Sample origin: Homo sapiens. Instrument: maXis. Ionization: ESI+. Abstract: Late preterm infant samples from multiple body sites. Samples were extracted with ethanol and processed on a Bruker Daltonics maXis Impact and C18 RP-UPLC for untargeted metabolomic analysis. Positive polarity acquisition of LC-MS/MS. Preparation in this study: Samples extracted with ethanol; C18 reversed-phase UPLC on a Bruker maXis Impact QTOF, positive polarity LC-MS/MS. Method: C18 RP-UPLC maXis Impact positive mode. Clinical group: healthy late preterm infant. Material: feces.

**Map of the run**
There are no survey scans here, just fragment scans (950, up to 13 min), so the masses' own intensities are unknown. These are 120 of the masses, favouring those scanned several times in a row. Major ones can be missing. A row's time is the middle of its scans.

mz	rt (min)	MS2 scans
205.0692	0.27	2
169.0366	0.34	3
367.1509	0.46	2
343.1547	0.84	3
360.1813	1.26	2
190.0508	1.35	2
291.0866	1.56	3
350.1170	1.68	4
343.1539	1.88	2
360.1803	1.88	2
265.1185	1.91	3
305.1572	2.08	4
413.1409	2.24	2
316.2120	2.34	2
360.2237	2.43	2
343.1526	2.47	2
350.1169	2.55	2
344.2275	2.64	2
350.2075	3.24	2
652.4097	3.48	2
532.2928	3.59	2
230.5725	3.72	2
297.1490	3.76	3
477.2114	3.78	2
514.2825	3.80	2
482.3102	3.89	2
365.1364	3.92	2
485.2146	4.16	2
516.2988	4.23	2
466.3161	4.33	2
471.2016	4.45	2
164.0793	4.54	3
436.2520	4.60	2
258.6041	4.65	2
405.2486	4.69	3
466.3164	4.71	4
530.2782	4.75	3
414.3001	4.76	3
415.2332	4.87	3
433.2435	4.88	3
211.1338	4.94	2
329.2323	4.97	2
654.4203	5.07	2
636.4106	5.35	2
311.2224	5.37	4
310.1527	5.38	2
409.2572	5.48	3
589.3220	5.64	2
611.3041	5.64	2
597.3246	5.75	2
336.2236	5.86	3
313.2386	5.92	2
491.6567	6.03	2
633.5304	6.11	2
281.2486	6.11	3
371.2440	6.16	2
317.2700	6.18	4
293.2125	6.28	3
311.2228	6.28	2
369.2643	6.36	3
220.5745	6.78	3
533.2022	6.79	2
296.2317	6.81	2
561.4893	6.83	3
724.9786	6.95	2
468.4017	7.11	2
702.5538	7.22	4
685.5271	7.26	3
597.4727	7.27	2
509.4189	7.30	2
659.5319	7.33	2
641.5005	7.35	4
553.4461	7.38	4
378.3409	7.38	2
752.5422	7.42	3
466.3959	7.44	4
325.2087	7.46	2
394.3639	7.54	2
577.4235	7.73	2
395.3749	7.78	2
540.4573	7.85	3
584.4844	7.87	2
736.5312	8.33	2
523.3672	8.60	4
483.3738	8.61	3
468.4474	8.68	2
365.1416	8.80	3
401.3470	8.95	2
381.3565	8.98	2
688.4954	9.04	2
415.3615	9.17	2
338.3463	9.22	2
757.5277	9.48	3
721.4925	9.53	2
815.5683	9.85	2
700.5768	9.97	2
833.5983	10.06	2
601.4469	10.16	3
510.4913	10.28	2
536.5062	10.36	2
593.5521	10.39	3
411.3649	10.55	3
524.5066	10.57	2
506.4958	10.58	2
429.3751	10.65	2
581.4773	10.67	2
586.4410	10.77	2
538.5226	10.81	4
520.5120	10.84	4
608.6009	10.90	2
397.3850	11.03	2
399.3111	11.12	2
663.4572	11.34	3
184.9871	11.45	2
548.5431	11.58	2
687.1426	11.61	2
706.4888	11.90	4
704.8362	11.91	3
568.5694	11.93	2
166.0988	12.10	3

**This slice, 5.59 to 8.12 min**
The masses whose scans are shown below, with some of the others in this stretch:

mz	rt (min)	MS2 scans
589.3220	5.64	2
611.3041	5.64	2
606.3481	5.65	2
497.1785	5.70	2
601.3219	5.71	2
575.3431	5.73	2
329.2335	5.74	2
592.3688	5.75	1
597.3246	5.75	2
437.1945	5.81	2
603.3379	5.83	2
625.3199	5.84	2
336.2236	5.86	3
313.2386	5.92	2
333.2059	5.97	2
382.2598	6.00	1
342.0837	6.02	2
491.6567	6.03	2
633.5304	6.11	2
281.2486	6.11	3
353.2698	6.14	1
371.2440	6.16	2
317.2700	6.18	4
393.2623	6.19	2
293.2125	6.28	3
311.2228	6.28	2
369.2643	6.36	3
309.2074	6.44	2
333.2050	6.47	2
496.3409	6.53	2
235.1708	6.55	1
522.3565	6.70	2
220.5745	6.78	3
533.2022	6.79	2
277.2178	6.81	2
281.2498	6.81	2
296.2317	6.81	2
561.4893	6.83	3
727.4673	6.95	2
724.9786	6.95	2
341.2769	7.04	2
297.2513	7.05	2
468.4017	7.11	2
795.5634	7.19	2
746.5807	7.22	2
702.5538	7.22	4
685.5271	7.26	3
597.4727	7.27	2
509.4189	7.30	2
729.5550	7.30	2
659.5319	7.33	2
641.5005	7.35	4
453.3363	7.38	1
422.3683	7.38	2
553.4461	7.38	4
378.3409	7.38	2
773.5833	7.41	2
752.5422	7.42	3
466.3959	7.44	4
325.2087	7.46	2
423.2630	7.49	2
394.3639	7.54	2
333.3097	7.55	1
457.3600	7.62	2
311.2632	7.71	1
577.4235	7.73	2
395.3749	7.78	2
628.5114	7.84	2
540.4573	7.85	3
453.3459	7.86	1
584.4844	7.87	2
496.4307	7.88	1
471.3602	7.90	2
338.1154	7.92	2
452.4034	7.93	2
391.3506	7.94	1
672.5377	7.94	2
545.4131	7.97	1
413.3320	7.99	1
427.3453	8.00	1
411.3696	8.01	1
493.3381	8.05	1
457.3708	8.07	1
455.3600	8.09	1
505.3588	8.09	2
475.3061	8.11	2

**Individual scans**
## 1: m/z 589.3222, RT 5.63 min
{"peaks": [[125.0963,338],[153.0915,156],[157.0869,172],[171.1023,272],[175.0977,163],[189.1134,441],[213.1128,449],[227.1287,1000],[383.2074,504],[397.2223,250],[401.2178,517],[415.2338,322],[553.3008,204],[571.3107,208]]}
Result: Ion formula probably C29H49O12+.
Assigned peaks:
- 125.0963 C8H13O+
- 153.0915 C9H13O2+
- 157.0869 C8H13O3+
- 171.1023 C9H15O3+
- 175.0977 C8H15O4+
- 189.1134 C9H17O4+
- 213.1128 C11H17O4+
- 227.1287 C12H19O4+
- 383.2074 C20H31O7+
- 397.2223 C21H33O7+ (C8H16O5 lost)
- 401.2178 C20H33O8+ (C9H16O4 lost)
- 415.2338 C21H35O8+ (C8H14O4 lost)
- 553.3008 C29H45O10+ (2 H2O lost)
- 571.3107 C29H47O11+ (H2O lost)

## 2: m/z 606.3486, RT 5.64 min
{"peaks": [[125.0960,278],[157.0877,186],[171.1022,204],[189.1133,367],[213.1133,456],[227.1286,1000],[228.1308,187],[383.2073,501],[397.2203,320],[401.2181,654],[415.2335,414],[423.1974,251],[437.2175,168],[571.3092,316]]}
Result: Ion formula probably C29H52NO12+.
Assigned peaks:
- 125.0960 C8H13O+
- 157.0877 C8H13O3+
- 171.1022 C9H15O3+
- 189.1133 C9H17O4+
- 213.1133 C11H17O4+
- 227.1286 C12H19O4+
- 383.2073 C20H31O7+
- 397.2203 C21H33O7+
- 401.2181 C20H33O8+
- 415.2335 C21H35O8+ (C8H17NO4 lost)
- 571.3092 C29H47O11+ (H2O + NH3 lost)

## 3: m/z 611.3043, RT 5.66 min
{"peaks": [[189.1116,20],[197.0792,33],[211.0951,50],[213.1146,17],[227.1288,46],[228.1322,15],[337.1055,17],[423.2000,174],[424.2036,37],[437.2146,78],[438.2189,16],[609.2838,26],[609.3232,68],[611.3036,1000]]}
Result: Ion formula probably C29H48NaO12+.
Assigned peaks:
- 189.1116 C9H17O4+
- 213.1146 C11H17O4+
- 227.1288 C12H19O4+
- 611.3036 C29H48NaO12+ (precursor)

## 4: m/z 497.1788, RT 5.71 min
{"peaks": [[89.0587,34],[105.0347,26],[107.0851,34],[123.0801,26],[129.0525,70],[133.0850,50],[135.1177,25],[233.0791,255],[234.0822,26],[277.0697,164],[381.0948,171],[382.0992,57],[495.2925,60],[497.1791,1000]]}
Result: Ion C25H30NaO9+, likely [M+Na]+ of C25H30O9; structure open. Likely class: Benzene and substituted derivatives.
Assigned peaks:
- 89.0587 C4H9O2+
- 105.0347 C7H5O+
- 129.0525 C4H10NaO3+
- 133.0850 C6H13O3+
- 135.1177 C10H15+
- 381.0948 C19H18NaO7+ (C6H12O2 lost)
- 497.1791 C25H30NaO9+ (precursor)

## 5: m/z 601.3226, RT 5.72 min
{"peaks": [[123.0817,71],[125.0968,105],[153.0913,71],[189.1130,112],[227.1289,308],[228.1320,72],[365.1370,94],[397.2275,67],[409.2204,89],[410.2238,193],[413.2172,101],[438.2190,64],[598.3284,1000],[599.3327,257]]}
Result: Composition C30H49O12+; not identified further. A better scan would help confirm this. Much of the strong signal is not assigned to this ion.

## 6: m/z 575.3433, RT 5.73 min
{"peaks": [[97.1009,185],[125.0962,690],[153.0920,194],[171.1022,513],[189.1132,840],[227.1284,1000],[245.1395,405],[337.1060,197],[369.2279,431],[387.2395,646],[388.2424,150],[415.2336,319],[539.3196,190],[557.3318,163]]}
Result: Ion formula probably C29H51O11+.
Assigned peaks:
- 97.1009 C7H13+
- 125.0962 C8H13O+
- 153.0920 C9H13O2+
- 171.1022 C9H15O3+
- 189.1132 C9H17O4+
- 227.1284 C12H19O4+
- 245.1395 C12H21O5+
- 369.2279 C20H33O6+
- 387.2395 C20H35O7+ (C9H16O4 lost)
- 415.2336 C21H35O8+ (C8H16O3 lost)
- 539.3196 C29H47O9+ (2 H2O lost)
- 557.3318 C29H49O10+ (H2O lost)

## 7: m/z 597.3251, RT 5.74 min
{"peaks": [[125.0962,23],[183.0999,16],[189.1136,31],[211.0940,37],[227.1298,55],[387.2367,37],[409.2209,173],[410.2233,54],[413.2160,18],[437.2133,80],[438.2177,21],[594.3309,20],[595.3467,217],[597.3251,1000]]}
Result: Composition C29H50NaO11+; not identified further.
Assigned peaks:
- 125.0962 C8H13O+
- 189.1136 C9H17O4+
- 211.0940 C9H16NaO4+
- 227.1298 C12H19O4+
- 437.2133 C21H34NaO8+ (C8H16O3 lost)
- 597.3251 C29H50NaO11+ (precursor)

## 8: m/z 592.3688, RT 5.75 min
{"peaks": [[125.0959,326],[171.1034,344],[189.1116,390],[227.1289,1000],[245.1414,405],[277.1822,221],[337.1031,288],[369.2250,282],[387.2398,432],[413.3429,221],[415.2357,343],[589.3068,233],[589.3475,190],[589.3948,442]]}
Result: Composition C29H54NO11+; not identified further.
Assigned peaks:
- 125.0959 C8H13O+
- 171.1034 C9H15O3+
- 189.1116 C9H17O4+
- 227.1289 C12H19O4+
- 277.1822 C17H25O3+
- 369.2250 C20H33O6+
- 387.2398 C20H35O7+
- 413.3429 C28H45O2+
- 415.2357 C21H35O8+ (C8H19NO3 lost)

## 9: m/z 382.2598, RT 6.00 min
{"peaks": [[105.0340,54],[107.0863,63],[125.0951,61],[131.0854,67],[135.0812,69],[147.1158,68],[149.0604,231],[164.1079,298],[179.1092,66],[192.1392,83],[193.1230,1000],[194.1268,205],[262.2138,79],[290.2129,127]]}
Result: Ion formula probably C21H36NO5+.
Assigned peaks:
- 105.0340 C7H5O+
- 107.0863 C8H11+
- 125.0951 C8H13O+
- 131.0854 C10H11+
- 135.0812 C9H11O+
- 147.1158 C11H15+
- 149.0604 C9H9O2+
- 164.1079 C10H14NO+
- 192.1392 C12H18NO+ (C9H18O4 lost)
- 193.1230 C12H17O2+ (C9H19NO3 lost)
- 290.2129 C18H28NO2+ (C3H8O3 lost)

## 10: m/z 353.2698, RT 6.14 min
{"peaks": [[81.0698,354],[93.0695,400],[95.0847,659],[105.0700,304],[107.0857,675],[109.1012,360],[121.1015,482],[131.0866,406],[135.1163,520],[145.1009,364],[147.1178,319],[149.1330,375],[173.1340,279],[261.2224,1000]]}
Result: Ion C21H37O4+, likely [M+H]+ of C21H36O4; structure open.
Assigned peaks:
- 81.0698 C6H9+
- 93.0695 C7H9+
- 95.0847 C7H11+
- 105.0700 C8H9+
- 107.0857 C8H11+
- 109.1012 C8H13+
- 121.1015 C9H13+
- 131.0866 C10H11+
- 135.1163 C10H15+
- 145.1009 C11H13+
- 147.1178 C11H15+
- 149.1330 C11H17+
- 173.1340 C13H17+
- 261.2224 C18H29O+ (C3H8O3 lost)

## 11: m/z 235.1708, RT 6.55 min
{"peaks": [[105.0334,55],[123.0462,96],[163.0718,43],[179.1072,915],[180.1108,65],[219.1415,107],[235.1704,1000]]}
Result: Best structure, with high confidence: 3,5-Ditert-butyl-4-hydroxybenzaldehyde, CC(C)(C)c1cc(C=O)cc(C(C)(C)C)c1O (C15H22O2, [M+H]+).
Structure candidates for C15H22O2 [M+H]+, most likely first:
- 3,5-Ditert-butyl-4-hydroxybenzaldehyde, CC(C)(C)c1cc(C=O)cc(C(C)(C)C)c1O, p=0.91
- 3,5-Di-tert-butylsalicylaldehyde, CC(C)(C)c1cc(C=O)c(O)c(C(C)(C)C)c1, p=0.05
- other, p=0.04
Assigned peaks:
- 105.0334 C7H5O+ benzoyl
- 179.1072 C11H15O2+ (C4H8 lost)
- 235.1704 C15H23O2+ (precursor)

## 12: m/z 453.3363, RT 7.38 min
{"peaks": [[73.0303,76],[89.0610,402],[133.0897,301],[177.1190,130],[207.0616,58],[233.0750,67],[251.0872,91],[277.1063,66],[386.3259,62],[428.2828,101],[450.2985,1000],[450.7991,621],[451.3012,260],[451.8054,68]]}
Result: Fragments with one fitting formula: 89.0610 C4H9O2+, 73.0303 C3H5O2+.

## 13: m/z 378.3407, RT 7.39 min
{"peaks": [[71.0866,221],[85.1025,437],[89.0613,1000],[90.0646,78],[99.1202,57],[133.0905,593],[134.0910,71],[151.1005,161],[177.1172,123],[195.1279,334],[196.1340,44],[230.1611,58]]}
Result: Fragments with one fitting formula: 89.0613 C4H9O2+, 85.1025 C6H13+, 71.0866 C5H11+.

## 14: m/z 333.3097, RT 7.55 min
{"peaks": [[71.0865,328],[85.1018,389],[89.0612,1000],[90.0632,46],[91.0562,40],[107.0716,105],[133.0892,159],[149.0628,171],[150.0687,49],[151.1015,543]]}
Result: Fragments with one fitting formula: 89.0612 C4H9O2+, 85.1018 C6H13+, 71.0865 C5H11+.

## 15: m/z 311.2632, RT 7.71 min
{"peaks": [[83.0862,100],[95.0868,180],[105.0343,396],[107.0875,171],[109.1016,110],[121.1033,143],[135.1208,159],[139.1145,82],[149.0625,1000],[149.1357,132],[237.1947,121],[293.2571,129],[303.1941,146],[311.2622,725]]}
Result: Fragments with one fitting formula: 107.0875 C8H11+, 95.0868 C7H11+, 83.0862 C6H11+.

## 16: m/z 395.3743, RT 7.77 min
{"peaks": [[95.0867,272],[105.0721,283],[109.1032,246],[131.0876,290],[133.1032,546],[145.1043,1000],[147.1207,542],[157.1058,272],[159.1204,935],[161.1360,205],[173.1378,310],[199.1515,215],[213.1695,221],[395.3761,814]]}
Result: Fragments with one fitting formula: 95.0867 C7H11+.

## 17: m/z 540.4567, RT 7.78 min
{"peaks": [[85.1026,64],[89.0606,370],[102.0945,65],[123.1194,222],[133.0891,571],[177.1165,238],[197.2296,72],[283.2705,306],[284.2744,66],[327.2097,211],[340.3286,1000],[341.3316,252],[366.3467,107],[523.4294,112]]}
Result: Ion formula probably C32H62NO5+. A better scan would help confirm this.

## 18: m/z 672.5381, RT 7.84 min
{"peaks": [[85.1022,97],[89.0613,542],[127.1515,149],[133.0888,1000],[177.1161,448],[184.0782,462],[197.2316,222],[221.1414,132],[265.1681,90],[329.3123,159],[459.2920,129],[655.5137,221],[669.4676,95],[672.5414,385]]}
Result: Losses from the precursor: NH3 to 655.5137. Fragments with one fitting formula: 89.0613 C4H9O2+, 85.1022 C6H13+.

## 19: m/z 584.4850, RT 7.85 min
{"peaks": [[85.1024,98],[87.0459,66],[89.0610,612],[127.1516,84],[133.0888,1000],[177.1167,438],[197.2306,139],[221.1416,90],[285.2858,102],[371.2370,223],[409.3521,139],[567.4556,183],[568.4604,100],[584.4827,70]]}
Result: Losses from the precursor: NH3 to 567.4556. Fragments with one fitting formula: 89.0610 C4H9O2+, 87.0459 C4H7O2+, 85.1024 C6H13+.

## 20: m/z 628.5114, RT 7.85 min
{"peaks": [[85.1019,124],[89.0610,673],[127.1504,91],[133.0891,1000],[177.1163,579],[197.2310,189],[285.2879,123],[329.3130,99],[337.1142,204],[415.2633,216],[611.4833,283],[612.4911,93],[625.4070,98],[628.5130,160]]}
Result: Losses from the precursor: NH3 to 611.4833. Fragments with one fitting formula: 89.0610 C4H9O2+, 85.1019 C6H13+.

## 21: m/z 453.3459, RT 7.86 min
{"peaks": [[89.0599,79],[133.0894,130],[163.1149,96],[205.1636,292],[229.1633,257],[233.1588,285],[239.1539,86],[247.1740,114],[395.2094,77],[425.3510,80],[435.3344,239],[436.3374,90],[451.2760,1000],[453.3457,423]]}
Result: Losses from the precursor: H2O to 435.3344. Fragments with one fitting formula: 89.0599 C4H9O2+.

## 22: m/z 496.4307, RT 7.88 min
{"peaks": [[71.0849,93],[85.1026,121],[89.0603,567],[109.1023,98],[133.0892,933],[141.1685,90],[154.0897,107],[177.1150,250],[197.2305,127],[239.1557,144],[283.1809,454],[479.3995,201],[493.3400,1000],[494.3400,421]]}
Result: Fragments with one fitting formula: 109.1023 C8H13+, 89.0603 C4H9O2+, 85.1026 C6H13+, 71.0849 C5H11+.

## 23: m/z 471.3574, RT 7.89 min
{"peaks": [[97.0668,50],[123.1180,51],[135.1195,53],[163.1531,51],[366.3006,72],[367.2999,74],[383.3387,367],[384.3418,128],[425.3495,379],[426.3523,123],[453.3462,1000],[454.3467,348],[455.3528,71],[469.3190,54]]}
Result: Ion formula probably C29H47N2O3+. A better scan would help confirm this.
Assigned peaks:
- 123.1180 C9H15+
- 366.3006 C22H40NO3+ (C7H7N lost)
- 425.3495 C28H45N2O+ (CH2O2 lost)
- 453.3462 C29H45N2O2+ (H2O lost)

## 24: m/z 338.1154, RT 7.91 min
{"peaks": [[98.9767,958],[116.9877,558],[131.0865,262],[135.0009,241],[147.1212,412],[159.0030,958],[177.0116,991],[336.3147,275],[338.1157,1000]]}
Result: Candidate ion formulas, none certain: C15H20N3O4S+ 0.12.

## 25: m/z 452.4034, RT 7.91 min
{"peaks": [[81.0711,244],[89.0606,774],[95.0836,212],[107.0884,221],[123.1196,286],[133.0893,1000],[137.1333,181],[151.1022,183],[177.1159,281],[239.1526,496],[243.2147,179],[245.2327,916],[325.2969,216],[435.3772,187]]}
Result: Losses from the precursor: NH3 to 435.3772. Fragments with one fitting formula: 137.1333 C10H17+, 89.0606 C4H9O2+, 81.0711 C6H9+.

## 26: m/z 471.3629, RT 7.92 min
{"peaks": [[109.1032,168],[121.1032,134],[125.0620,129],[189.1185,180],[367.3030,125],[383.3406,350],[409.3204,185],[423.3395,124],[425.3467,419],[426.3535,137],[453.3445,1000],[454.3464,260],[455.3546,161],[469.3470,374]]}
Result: Ion formula probably C29H47N2O3+. A better scan would help confirm this.
Assigned peaks:
- 109.1032 C8H13+
- 121.1032 C9H13+
- 367.3030 C26H39O+ (C3H8N2O2 lost)
- 383.3406 C26H43N2+ (C3H4O3 lost)
- 409.3204 C27H41N2O+ (C2H6O2 lost)
- 423.3395 C28H43N2O+ (CH4O2 lost)
- 453.3445 C29H45N2O2+ (H2O lost)

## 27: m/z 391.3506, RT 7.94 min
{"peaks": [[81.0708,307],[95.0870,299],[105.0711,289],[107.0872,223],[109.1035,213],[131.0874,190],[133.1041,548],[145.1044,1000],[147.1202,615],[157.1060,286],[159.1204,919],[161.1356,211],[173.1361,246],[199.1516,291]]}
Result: Fragments with one fitting formula: 107.0872 C8H11+, 95.0870 C7H11+, 81.0708 C6H9+.

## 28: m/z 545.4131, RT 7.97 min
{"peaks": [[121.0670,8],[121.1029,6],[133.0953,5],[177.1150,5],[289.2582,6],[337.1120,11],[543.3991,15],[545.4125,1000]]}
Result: Ion formula probably C32H58NaO5+. Another ion of the same compound would help confirm this.

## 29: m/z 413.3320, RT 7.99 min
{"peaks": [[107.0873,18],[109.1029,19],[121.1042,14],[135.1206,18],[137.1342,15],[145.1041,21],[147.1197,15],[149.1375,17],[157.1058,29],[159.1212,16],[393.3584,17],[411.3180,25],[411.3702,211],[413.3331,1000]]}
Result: Fragments with one fitting formula: 137.1342 C10H17+, 109.1029 C8H13+, 107.0873 C8H11+.

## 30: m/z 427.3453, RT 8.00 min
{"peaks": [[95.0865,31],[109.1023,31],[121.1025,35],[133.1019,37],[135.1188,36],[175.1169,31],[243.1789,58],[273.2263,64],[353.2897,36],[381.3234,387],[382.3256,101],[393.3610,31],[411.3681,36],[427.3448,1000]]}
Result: Fragments with one fitting formula: 135.1188 C10H15+, 121.1025 C9H13+, 109.1023 C8H13+, 95.0865 C7H11+.

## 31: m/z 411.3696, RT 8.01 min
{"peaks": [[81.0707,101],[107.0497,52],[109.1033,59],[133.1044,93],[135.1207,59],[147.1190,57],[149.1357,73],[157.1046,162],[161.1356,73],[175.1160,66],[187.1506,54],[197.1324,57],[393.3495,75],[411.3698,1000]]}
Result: Fragments with one fitting formula: 81.0707 C6H9+.

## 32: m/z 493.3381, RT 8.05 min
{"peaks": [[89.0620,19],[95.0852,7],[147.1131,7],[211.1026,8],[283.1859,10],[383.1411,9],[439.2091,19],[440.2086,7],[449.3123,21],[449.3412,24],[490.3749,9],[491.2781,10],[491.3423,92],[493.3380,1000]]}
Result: Ion formula probably C29H46N2NaO3+. Another ion of the same compound would help confirm this.

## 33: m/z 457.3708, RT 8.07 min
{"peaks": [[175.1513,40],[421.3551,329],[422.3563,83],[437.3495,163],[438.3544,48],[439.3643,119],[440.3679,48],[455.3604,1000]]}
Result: Candidate ion formulas, none certain: C27H53O3S+ 0.15.

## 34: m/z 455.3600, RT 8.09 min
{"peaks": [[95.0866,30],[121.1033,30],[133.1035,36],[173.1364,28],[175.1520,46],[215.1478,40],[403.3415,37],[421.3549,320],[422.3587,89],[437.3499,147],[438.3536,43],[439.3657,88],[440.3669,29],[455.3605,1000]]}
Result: Losses from the precursor: H2O to 437.3499. Fragments with one fitting formula: 95.0866 C7H11+.

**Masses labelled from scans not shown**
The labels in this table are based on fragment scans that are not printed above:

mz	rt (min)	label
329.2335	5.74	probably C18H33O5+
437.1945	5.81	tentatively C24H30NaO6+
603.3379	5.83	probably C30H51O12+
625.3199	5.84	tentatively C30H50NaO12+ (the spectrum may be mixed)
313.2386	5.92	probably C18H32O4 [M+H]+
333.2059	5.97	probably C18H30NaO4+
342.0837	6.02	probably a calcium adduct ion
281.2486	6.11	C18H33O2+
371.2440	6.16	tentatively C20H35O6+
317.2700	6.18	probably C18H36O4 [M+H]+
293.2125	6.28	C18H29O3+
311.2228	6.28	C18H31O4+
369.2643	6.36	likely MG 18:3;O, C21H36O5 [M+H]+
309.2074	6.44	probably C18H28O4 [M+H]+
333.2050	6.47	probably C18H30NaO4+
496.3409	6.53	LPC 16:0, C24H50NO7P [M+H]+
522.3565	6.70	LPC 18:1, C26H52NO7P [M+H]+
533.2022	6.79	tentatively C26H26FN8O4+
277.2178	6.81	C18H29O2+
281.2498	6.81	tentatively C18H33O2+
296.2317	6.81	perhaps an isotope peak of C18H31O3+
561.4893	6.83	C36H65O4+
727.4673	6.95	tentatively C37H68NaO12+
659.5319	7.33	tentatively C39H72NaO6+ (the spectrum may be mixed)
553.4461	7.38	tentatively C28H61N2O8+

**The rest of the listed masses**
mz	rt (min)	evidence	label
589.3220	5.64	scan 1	tentatively C29H49O12+
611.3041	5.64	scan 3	tentatively C29H48NaO12+
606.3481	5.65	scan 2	tentatively C29H52NO12+
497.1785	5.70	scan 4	probably C25H30O9 [M+Na]+
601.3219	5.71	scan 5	probably C30H49O12+ (the spectrum may be mixed)
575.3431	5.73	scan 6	tentatively C29H51O11+
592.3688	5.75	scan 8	C29H54NO11+
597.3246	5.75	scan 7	C29H50NaO11+
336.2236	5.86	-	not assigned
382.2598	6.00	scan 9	tentatively C21H36NO5+
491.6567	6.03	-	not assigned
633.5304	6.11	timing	probably [2M+H]+ of the molecule that gives 317.2700 (C18H36O4)
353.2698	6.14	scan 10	probably C21H36O4 [M+H]+
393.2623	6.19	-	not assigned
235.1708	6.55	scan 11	3,5-Ditert-butyl-4-hydroxybenzaldehyde, C15H22O2 [M+H]+, usually a lab contaminant
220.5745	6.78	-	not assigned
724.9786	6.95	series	probably an ethoxylated polymer, in a series with steps of C2H4O
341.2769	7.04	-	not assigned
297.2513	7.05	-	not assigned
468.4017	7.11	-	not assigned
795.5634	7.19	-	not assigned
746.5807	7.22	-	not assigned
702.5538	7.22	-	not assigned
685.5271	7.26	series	probably an ethoxylated polymer, in a series with steps of C2H4O
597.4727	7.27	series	probably an ethoxylated polymer, in a series with steps of C2H4O
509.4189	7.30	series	probably an ethoxylated polymer, in a series with steps of C2H4O
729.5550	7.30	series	probably an ethoxylated polymer, in a series with steps of C2H4O
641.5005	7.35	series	probably an ethoxylated polymer, in a series with steps of C2H4O
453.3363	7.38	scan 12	not assigned
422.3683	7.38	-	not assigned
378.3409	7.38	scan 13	not assigned
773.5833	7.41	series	probably an ethoxylated polymer, in a series with steps of C2H4O
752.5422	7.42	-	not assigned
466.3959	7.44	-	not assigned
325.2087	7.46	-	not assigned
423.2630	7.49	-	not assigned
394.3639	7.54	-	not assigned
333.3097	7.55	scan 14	not assigned
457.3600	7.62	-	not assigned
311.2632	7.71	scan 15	not assigned
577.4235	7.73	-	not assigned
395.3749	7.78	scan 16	not assigned
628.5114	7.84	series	probably an ethoxylated polymer, in a series with steps of C2H4O
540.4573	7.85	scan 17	tentatively C32H62NO5+, in a PEG-type series, so probably a contaminant
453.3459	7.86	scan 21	not assigned
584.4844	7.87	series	probably an ethoxylated polymer, in a series with steps of C2H4O
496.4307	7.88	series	probably an ethoxylated polymer, in a series with steps of C2H4O
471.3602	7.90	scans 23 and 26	tentatively C29H47N2O3+
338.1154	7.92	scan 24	not assigned
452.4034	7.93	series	probably an ethoxylated polymer, in a series with steps of C2H4O
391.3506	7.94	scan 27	not assigned
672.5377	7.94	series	probably an ethoxylated polymer, in a series with steps of C2H4O
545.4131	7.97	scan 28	tentatively C32H58NaO5+
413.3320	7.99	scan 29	not assigned
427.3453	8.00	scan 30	not assigned
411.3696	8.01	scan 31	not assigned
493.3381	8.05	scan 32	tentatively C29H46N2NaO3+
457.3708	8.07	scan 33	not assigned
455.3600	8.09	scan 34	not assigned
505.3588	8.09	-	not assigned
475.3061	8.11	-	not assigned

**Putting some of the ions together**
- At 6.18 min, 2 masses probably come from one molecule, C18H36O4: 317.2700 [M+H]+ and 633.5304 [2M+H]+.